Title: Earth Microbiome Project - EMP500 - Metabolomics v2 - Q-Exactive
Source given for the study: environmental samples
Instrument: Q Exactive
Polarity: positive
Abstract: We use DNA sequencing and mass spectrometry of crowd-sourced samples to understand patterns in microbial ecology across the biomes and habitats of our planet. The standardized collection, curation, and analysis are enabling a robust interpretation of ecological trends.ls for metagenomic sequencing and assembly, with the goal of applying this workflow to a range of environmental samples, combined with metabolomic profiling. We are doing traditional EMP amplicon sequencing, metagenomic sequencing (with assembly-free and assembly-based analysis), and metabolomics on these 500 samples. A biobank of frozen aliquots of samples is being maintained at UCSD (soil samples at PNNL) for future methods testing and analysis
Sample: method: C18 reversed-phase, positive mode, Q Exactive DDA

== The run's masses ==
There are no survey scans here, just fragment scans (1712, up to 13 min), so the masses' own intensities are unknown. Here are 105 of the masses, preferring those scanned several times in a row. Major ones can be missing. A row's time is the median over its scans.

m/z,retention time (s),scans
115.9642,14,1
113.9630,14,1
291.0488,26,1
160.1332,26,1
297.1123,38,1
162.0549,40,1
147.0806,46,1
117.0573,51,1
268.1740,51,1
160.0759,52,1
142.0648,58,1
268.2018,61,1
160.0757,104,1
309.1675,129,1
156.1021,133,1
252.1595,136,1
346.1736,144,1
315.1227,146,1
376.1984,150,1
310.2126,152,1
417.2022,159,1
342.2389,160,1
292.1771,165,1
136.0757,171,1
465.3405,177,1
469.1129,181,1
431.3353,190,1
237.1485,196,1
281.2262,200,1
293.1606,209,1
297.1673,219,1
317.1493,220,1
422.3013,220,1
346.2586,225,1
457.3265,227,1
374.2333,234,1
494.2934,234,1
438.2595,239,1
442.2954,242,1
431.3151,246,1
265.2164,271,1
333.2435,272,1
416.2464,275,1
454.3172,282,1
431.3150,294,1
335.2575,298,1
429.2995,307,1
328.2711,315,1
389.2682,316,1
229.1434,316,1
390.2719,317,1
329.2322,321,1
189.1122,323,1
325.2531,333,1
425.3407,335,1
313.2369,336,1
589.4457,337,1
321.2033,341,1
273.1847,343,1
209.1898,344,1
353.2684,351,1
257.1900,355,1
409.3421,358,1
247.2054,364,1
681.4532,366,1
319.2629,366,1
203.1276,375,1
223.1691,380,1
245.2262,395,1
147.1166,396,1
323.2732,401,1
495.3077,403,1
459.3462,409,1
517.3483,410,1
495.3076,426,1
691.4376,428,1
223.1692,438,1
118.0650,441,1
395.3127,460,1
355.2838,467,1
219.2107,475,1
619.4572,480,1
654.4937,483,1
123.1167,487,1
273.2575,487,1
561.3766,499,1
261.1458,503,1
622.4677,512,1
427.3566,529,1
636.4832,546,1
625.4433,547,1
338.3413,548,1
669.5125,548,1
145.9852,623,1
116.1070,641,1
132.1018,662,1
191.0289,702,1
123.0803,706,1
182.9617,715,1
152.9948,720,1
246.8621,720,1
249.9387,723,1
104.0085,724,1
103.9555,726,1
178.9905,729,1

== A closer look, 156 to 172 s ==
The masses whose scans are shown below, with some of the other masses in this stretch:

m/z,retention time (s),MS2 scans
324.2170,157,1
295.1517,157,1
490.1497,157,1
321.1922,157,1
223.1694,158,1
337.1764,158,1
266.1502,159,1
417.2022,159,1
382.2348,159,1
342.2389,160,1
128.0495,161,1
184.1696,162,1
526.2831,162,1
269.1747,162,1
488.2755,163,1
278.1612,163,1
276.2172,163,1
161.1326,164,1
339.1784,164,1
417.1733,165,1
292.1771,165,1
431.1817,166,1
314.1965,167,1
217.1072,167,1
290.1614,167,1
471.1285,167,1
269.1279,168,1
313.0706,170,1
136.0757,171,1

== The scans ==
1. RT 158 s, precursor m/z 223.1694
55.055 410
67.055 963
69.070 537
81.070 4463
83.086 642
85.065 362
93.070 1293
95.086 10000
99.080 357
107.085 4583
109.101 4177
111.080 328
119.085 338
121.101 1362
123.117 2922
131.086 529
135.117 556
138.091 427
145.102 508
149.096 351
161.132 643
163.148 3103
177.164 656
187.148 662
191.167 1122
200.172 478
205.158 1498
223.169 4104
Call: Ion formula C14H23O2+; adduct and structure open. (p = 1.00).
Assigned peaks: 55.055 = C4H7+; 67.055 = C5H7+; 69.070 = C5H9+; 81.070 = C6H9+; 83.086 = C6H11+; 93.070 = C7H9+; 95.086 = C7H11+; 107.085 = C8H11+; 109.101 = C8H13+; 123.117 = C9H15+; 145.102 = C11H13+; 161.132 = C12H17+ (C2H6O2 lost); 163.148 = C12H19+ (C2H4O2 lost); 177.164 = C13H21+ (CH2O2 lost); 187.148 = C14H19+ (2 H2O lost); 205.158 = C14H21O+ (H2O lost); 223.169 = C14H23O2+ (precursor)

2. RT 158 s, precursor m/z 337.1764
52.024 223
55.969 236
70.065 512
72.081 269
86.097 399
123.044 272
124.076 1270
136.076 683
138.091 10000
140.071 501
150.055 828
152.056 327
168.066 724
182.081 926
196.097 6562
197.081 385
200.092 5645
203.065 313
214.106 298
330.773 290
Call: Formula candidates: C17H25N2O5+ 0.09. Fragments with one fitting formula: 168.066 C8H10NO3+, 140.071 C7H10NO2+, 138.091 C8H12NO+, 136.076 C8H10NO+, 124.076 C7H10NO+, 70.065 C4H8N+.

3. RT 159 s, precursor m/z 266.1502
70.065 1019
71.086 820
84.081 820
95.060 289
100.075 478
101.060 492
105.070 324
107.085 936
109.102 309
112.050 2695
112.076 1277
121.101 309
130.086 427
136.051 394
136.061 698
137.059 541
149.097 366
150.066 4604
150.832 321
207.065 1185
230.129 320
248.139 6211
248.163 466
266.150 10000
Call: Formula candidates: C13H20N3O3+ 0.76. The first would be C13H19N3O3 as [M+H]+. Assuming C13H20N3O3+: peaks explained: 248.139 C13H18N3O2+, 230.129 C13H16N3O+, 150.066 C7H8N3O+, 149.097 C10H13O+, 137.059 C8H9O2+, 136.051 C6H6N3O+, 130.086 C6H12NO2+, 112.076 C6H10NO+, 112.050 C4H6N3O+, 109.102 C8H13+, 107.085 C8H11+, 105.070 C8H9+, 101.060 C5H9O2+, 100.075 C5H10NO+, 95.060 C5H7N2+, 84.081 C5H10N+, 71.086 C5H11+, 70.065 C4H8N+. Mass differences fit H2O to 248.139.

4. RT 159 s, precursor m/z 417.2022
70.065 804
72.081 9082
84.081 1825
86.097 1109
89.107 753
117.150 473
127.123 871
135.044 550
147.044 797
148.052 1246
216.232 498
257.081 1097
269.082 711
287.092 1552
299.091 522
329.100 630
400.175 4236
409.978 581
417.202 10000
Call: Likely formula C22H28N2O6 ([M+H]+, ion C22H29N2O6+). A better scan would help confirm this. (p = 0.82).
Structure candidates for C22H28N2O6 [M+H]+, most likely first: 16% O=C(CCc1ccc(O)c(O)c1)NCCCCNC(=O)CCc1ccc(O)c(O)c1 (in silico); 4% O=C(CCc1ccc(O)cc1O)NCCCCNC(=O)CCc1ccc(O)cc1O; 80% something else
Assigned peaks: 70.065 = C4H8N+; 72.081 = C4H10N+; 84.081 = C5H10N+; 86.097 = C5H12N+; 89.107 = C4H13N2+; 127.123 = C7H15N2+; 135.044 = C8H7O2+; 147.044 = C9H7O2+; 148.052 = C9H8O2+•; 257.081 = C15H13O4+; 287.092 = C16H15O5+; 299.091 = C17H15O5+; 400.175 = C22H26NO6+ (NH3 lost); 417.202 = C22H29N2O6+ (precursor)

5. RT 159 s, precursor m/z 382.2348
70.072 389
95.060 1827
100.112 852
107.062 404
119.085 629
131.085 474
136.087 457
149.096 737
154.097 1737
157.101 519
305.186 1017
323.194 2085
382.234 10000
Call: Fragments with one fitting formula: 157.101 C12H13+, 154.097 C7H12N3O+, 149.096 C10H13O+, 131.085 C10H11+, 119.085 C9H11+, 100.112 C6H14N+, 95.060 C5H7N2+.

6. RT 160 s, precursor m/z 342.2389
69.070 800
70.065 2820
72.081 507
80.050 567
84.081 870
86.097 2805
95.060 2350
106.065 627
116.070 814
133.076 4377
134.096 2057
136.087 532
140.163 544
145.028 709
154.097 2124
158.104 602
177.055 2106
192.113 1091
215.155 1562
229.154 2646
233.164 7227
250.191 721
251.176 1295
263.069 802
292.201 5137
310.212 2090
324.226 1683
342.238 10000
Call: Likely formula C17H31N3O4 ([M+H]+, ion C17H32N3O4+). (p = 0.77).
Assigned peaks: 69.070 = C5H9+; 70.065 = C4H8N+; 72.081 = C4H10N+; 80.050 = C5H6N+; 84.081 = C5H10N+; 86.097 = C5H12N+; 95.060 = C5H7N2+; 106.065 = C7H8N+; 116.070 = C5H10NO2+; 133.076 = C8H9N2+; 134.096 = C9H12N+; 136.087 = C7H10N3+; 145.028 = C9H5O2+; 154.097 = C7H12N3O+; 177.055 = C10H9O3+; 192.113 = C12H16O2+•; 215.155 = C14H19N2+; 229.154 = C11H21N2O3+; 233.164 = C14H21N2O+; 250.191 = C14H24N3O+ (C3H8O3 lost); 251.176 = C14H23N2O2+ (C3H9NO2 lost); 292.201 = C16H26N3O2+; 310.212 = C16H28N3O3+ (CH4O lost); 342.238 = C17H32N3O4+ (precursor)

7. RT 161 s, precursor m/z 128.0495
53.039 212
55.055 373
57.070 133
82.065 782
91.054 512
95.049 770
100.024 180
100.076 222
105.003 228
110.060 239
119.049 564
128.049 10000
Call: Best ion formula, uncertain: C9H6N+. Another ion of the same compound would help confirm this.

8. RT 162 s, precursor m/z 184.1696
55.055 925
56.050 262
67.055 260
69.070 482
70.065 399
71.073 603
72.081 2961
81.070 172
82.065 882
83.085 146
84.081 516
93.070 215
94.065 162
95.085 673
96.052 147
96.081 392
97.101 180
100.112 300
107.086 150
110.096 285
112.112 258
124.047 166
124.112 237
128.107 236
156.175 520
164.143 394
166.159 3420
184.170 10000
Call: Ion formula C11H22NO+; adduct and structure open. (p = 0.98).
Assigned peaks: 55.055 = C4H7+; 56.050 = C3H6N+; 67.055 = C5H7+; 69.070 = C5H9+; 70.065 = C4H8N+; 72.081 = C4H10N+; 81.070 = C6H9+; 82.065 = C5H8N+; 83.085 = C6H11+; 84.081 = C5H10N+; 93.070 = C7H9+; 94.065 = C6H8N+; 95.085 = C7H11+ (C4H11NO lost); 96.081 = C6H10N+ (C5H12O lost); 97.101 = C7H13+ (C4H9NO lost); 100.112 = C6H14N+ (C5H8O lost); 107.086 = C8H11+; 110.096 = C7H12N+ (C4H10O lost); 112.112 = C7H14N+ (C4H8O lost); 124.112 = C8H14N+ (C3H8O lost); 128.107 = C7H14NO+ (C4H8 lost); 156.175 = C10H22N+ (CO lost); 166.159 = C11H20N+ (H2O lost); 184.170 = C11H22NO+ (precursor)

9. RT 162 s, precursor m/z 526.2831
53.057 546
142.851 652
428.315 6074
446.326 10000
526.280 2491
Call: Ion formula C27H44NO7S+; adduct and structure open. (p = 0.91).
Assigned peaks: 428.315 = C27H42NO3+ (H2O4S lost); 446.326 = C27H44NO4+ (SO3 lost); 526.280 = C27H44NO7S+ (precursor)

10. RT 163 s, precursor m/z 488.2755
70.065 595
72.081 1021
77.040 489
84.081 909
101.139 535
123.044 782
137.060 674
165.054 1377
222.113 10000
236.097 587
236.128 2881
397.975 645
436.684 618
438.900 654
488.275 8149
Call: Likely formula C26H37N3O6 ([M+H]+, ion C26H38N3O6+). (p = 0.93). Likely class: Phenols.
Structure candidates for C26H37N3O6 [M+H]+, most likely first: 9% COc1cc(CCC(=O)NCCCCNCCCNC(=O)CCc2ccc(O)c(O)c2)ccc1O (in silico); 4% COc1ccc(CCC(=O)NCCCCNCCCNC(=O)CCc2ccc(O)c(O)c2)cc1O (in silico); 3% COc1cc(CCC(=O)NCCCNCCCCNC(=O)CCc2ccc(O)c(O)c2)ccc1O (in silico); 84% something else
Assigned peaks: 70.065 = C4H8N+; 72.081 = C4H10N+; 84.081 = C5H10N+; 123.044 = C7H7O2+; 137.060 = C8H9O2+; 165.054 = C9H9O3+; 222.113 = C12H16NO3+; 236.128 = C13H18NO3+; 488.275 = C26H38N3O6+ (precursor)

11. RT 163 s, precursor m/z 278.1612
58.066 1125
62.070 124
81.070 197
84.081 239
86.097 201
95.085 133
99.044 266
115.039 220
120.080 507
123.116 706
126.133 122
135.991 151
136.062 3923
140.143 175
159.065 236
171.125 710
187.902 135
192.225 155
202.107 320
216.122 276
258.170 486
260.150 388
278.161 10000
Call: Formula candidates: C13H20N5O2+ 0.73. The first would be C13H19N5O2 as [M+H]+. Assuming C13H20N5O2+: assigned ions: 260.150 C13H18N5O+, 171.125 C7H15N4O+, 140.143 C9H18N+, 136.062 C5H6N5+, 123.116 C9H15+, 120.080 C8H10N+, 99.044 C5H7O2+, 86.097 C5H12N+, 84.081 C5H10N+, 81.070 C6H9+, 58.066 C3H8N+.

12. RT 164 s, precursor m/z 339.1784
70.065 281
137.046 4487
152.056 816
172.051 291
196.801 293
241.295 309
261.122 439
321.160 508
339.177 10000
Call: Best ion formula, uncertain: C16H28NaO6+. A better scan would help confirm this.

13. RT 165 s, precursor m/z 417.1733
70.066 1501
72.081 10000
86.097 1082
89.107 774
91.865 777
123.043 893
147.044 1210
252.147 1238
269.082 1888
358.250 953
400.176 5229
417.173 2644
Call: Fragments with one fitting formula: 89.107 C4H13N2+, 86.097 C5H12N+, 72.081 C4H10N+, 70.066 C4H8N+. Commonly read as 70.066 (proline immonium), though other structures fit.

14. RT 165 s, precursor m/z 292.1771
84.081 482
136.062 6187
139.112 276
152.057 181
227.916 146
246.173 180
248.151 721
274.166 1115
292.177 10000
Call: Formula candidates: C14H22N5O2+ 0.67. The first would be C14H21N5O2 as [M+H]+. Assuming C14H22N5O2+: peaks explained: 274.166 C14H20N5O+, 248.151 C12H18N5O+, 139.112 C9H15O+, 136.062 C5H6N5+, 84.081 C5H10N+. Mass differences fit H2O to 274.166.

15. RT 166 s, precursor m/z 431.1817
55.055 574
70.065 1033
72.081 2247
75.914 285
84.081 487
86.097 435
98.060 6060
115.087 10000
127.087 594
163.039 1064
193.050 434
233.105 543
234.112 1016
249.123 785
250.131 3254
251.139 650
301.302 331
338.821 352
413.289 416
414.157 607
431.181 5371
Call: Best ion formula, uncertain: C22H27N2O7+. (p = 0.59).
Assigned peaks: 55.055 = C4H7+; 70.065 = C4H8N+; 72.081 = C4H10N+; 84.081 = C5H10N+; 86.097 = C5H12N+; 98.060 = C5H8NO+; 115.087 = C5H11N2O+; 127.087 = C6H11N2O+; 163.039 = C9H7O3+; 193.050 = C10H9O4+; 234.112 = C13H16NO3+; 249.123 = C13H17N2O3+; 250.131 = C13H18N2O3+•; 251.139 = C13H19N2O3+; 431.181 = C22H27N2O7+ (precursor)

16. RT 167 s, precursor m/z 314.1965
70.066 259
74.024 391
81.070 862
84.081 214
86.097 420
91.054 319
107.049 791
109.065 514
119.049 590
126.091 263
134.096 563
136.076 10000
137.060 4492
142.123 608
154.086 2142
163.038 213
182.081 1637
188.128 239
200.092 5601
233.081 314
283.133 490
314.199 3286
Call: Best ion formula, uncertain: C16H28NO5+. A better scan would help confirm this. (p = 0.86).
Assigned peaks: 81.070 = C6H9+; 86.097 = C5H12N+; 107.049 = C7H7O+; 109.065 = C7H9O+; 119.049 = C8H7O+; 134.096 = C9H12N+; 136.076 = C8H10NO+; 137.060 = C8H9O2+; 142.123 = C8H16NO+; 154.086 = C8H12NO2+; 182.081 = C9H12NO3+; 200.092 = C9H14NO4+; 314.199 = C16H28NO5+ (precursor)

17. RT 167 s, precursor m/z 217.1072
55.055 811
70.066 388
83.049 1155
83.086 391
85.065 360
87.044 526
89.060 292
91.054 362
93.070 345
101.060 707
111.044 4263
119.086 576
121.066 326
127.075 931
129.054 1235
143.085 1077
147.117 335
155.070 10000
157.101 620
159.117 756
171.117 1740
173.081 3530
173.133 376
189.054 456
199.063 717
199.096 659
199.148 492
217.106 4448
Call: Likely formula C10H16O5 ([M+H]+, ion C10H17O5+). (p = 0.74).
Assigned peaks: 55.055 = C4H7+; 83.049 = C5H7O+; 87.044 = C4H7O2+; 101.060 = C5H9O2+; 111.044 = C6H7O2+; 119.086 = C9H11+; 127.075 = C7H11O2+ (C3H6O3 lost); 129.054 = C6H9O3+ (C4H8O2 lost); 155.070 = C8H11O3+ (C2H6O2 lost); 173.081 = C8H13O4+ (C2H4O lost); 199.096 = C10H15O4+ (H2O lost); 217.106 = C10H17O5+ (precursor)

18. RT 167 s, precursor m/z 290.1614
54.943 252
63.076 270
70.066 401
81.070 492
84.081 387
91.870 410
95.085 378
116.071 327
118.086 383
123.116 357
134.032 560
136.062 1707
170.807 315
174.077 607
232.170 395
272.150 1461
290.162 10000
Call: Best ion formula, uncertain: C14H20N5O2+. A better scan would help confirm this. (p = 0.73).
Structure candidates for C14H19N5O2 [M+H]+, most likely first: 13% CCCCCC(O)C(O)c1cnc2c3[nH]cnc3ncn12 (in silico); 87% something else
Assigned peaks: 70.066 = C4H8N+; 81.070 = C6H9+; 84.081 = C5H10N+; 95.085 = C7H11+; 116.071 = C5H10NO2+; 118.086 = C5H12NO2+; 123.116 = C9H15+; 136.062 = C5H6N5+; 174.077 = C8H8N5+; 272.150 = C14H18N5O+ (H2O lost); 290.162 = C14H20N5O2+ (precursor)

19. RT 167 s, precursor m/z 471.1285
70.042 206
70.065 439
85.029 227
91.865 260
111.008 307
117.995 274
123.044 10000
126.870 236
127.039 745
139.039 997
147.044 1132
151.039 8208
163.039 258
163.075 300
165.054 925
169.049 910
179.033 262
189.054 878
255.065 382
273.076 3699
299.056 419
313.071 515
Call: Best ion formula, uncertain: C24H23O10+. (p = 0.82).
Assigned peaks: 123.044 = C7H7O2+; 127.039 = C6H7O3+; 139.039 = C7H7O3+; 147.044 = C9H7O2+; 151.039 = C8H7O3+; 165.054 = C9H9O3+; 169.049 = C8H9O4+; 189.054 = C11H9O3+; 273.076 = C15H13O5+; 299.056 = C16H11O6+; 313.071 = C17H13O6+

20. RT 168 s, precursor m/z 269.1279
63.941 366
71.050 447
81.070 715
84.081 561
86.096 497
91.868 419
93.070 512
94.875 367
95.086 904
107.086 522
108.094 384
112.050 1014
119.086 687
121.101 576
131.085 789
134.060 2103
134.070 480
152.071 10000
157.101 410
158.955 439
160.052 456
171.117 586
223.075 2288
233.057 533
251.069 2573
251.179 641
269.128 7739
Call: Best ion formula, uncertain: C16H17N2O2+. (p = 0.52).
Assigned peaks: 71.050 = C4H7O+; 81.070 = C6H9+; 84.081 = C5H10N+; 93.070 = C7H9+; 95.086 = C7H11+; 107.086 = C8H11+; 119.086 = C9H11+; 131.085 = C10H11+; 134.060 = C8H8NO+; 152.071 = C8H10NO2+; 157.101 = C12H13+; 171.117 = C13H15+ (C3H2N2O2 lost); 223.075 = C15H11O2+ (CH6N2 lost); 269.128 = C16H17N2O2+ (precursor)

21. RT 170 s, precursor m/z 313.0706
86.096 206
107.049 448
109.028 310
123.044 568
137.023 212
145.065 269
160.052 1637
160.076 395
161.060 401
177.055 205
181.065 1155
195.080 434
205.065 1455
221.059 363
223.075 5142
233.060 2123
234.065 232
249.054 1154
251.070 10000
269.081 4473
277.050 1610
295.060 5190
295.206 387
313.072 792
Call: [M+H]+ of C17H12O6. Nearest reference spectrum 4-(3,4-dihydroxyphenyl)-6,7-dihydroxynaphthalene-2-carboxylic acid, O=C(O)c1cc(-c2ccc(O)c(O)c2)c2cc(O)c(O)cc2c1; the fit is partial, so an isomer is as likely. Class: Benzenoids / Naphthalenes.
Assigned peaks: 160.052 = C10H8O2+•; 161.060 = C10H9O2+; 181.065 = C13H9O+; 195.080 = C14H11O+; 205.065 = C15H9O+; 221.059 = C15H9O2+ (C2H4O4 lost); 223.075 = C15H11O2+ (C2H2O4 lost); 233.060 = C16H9O2+ (CH4O4 lost); 249.054 = C16H9O3+ (CH2O2 + H2O lost); 251.070 = C16H11O3+ (CH2O3 lost); 269.081 = C16H13O4+ (CO2 lost); 277.050 = C17H9O4+ (2 H2O lost); 295.060 = C17H11O5+ (H2O lost); 313.072 = C17H13O6+ (precursor)

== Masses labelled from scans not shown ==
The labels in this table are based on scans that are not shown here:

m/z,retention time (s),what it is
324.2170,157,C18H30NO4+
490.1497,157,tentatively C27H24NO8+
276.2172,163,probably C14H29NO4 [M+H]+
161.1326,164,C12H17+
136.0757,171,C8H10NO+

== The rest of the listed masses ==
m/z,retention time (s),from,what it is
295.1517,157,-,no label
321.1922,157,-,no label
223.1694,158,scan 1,C14H23O2+
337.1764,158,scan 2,no label
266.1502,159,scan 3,no label
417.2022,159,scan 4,probably C22H28N2O6 [M+H]+
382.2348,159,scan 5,no label
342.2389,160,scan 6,probably C17H31N3O4 [M+H]+
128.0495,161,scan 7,tentatively C9H6N+
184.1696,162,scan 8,C11H22NO+
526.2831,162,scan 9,C27H44NO7S+
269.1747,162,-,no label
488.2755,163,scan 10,probably C26H37N3O6 [M+H]+
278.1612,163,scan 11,no label
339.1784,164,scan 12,tentatively C16H28NaO6+
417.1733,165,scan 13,no label
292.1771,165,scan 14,no label
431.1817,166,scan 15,tentatively C22H27N2O7+
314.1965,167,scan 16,tentatively C16H28NO5+
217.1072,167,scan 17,probably C10H16O5 [M+H]+
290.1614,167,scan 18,tentatively C14H20N5O2+
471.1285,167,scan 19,tentatively C24H23O10+
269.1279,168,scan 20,tentatively C16H17N2O2+
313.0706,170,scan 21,"tentatively 4-(3,4-dihydroxyphenyl)-6,7-dihydroxynaphthalene-2-carboxylic acid or an isomer, C17H12O6 [M+H]+"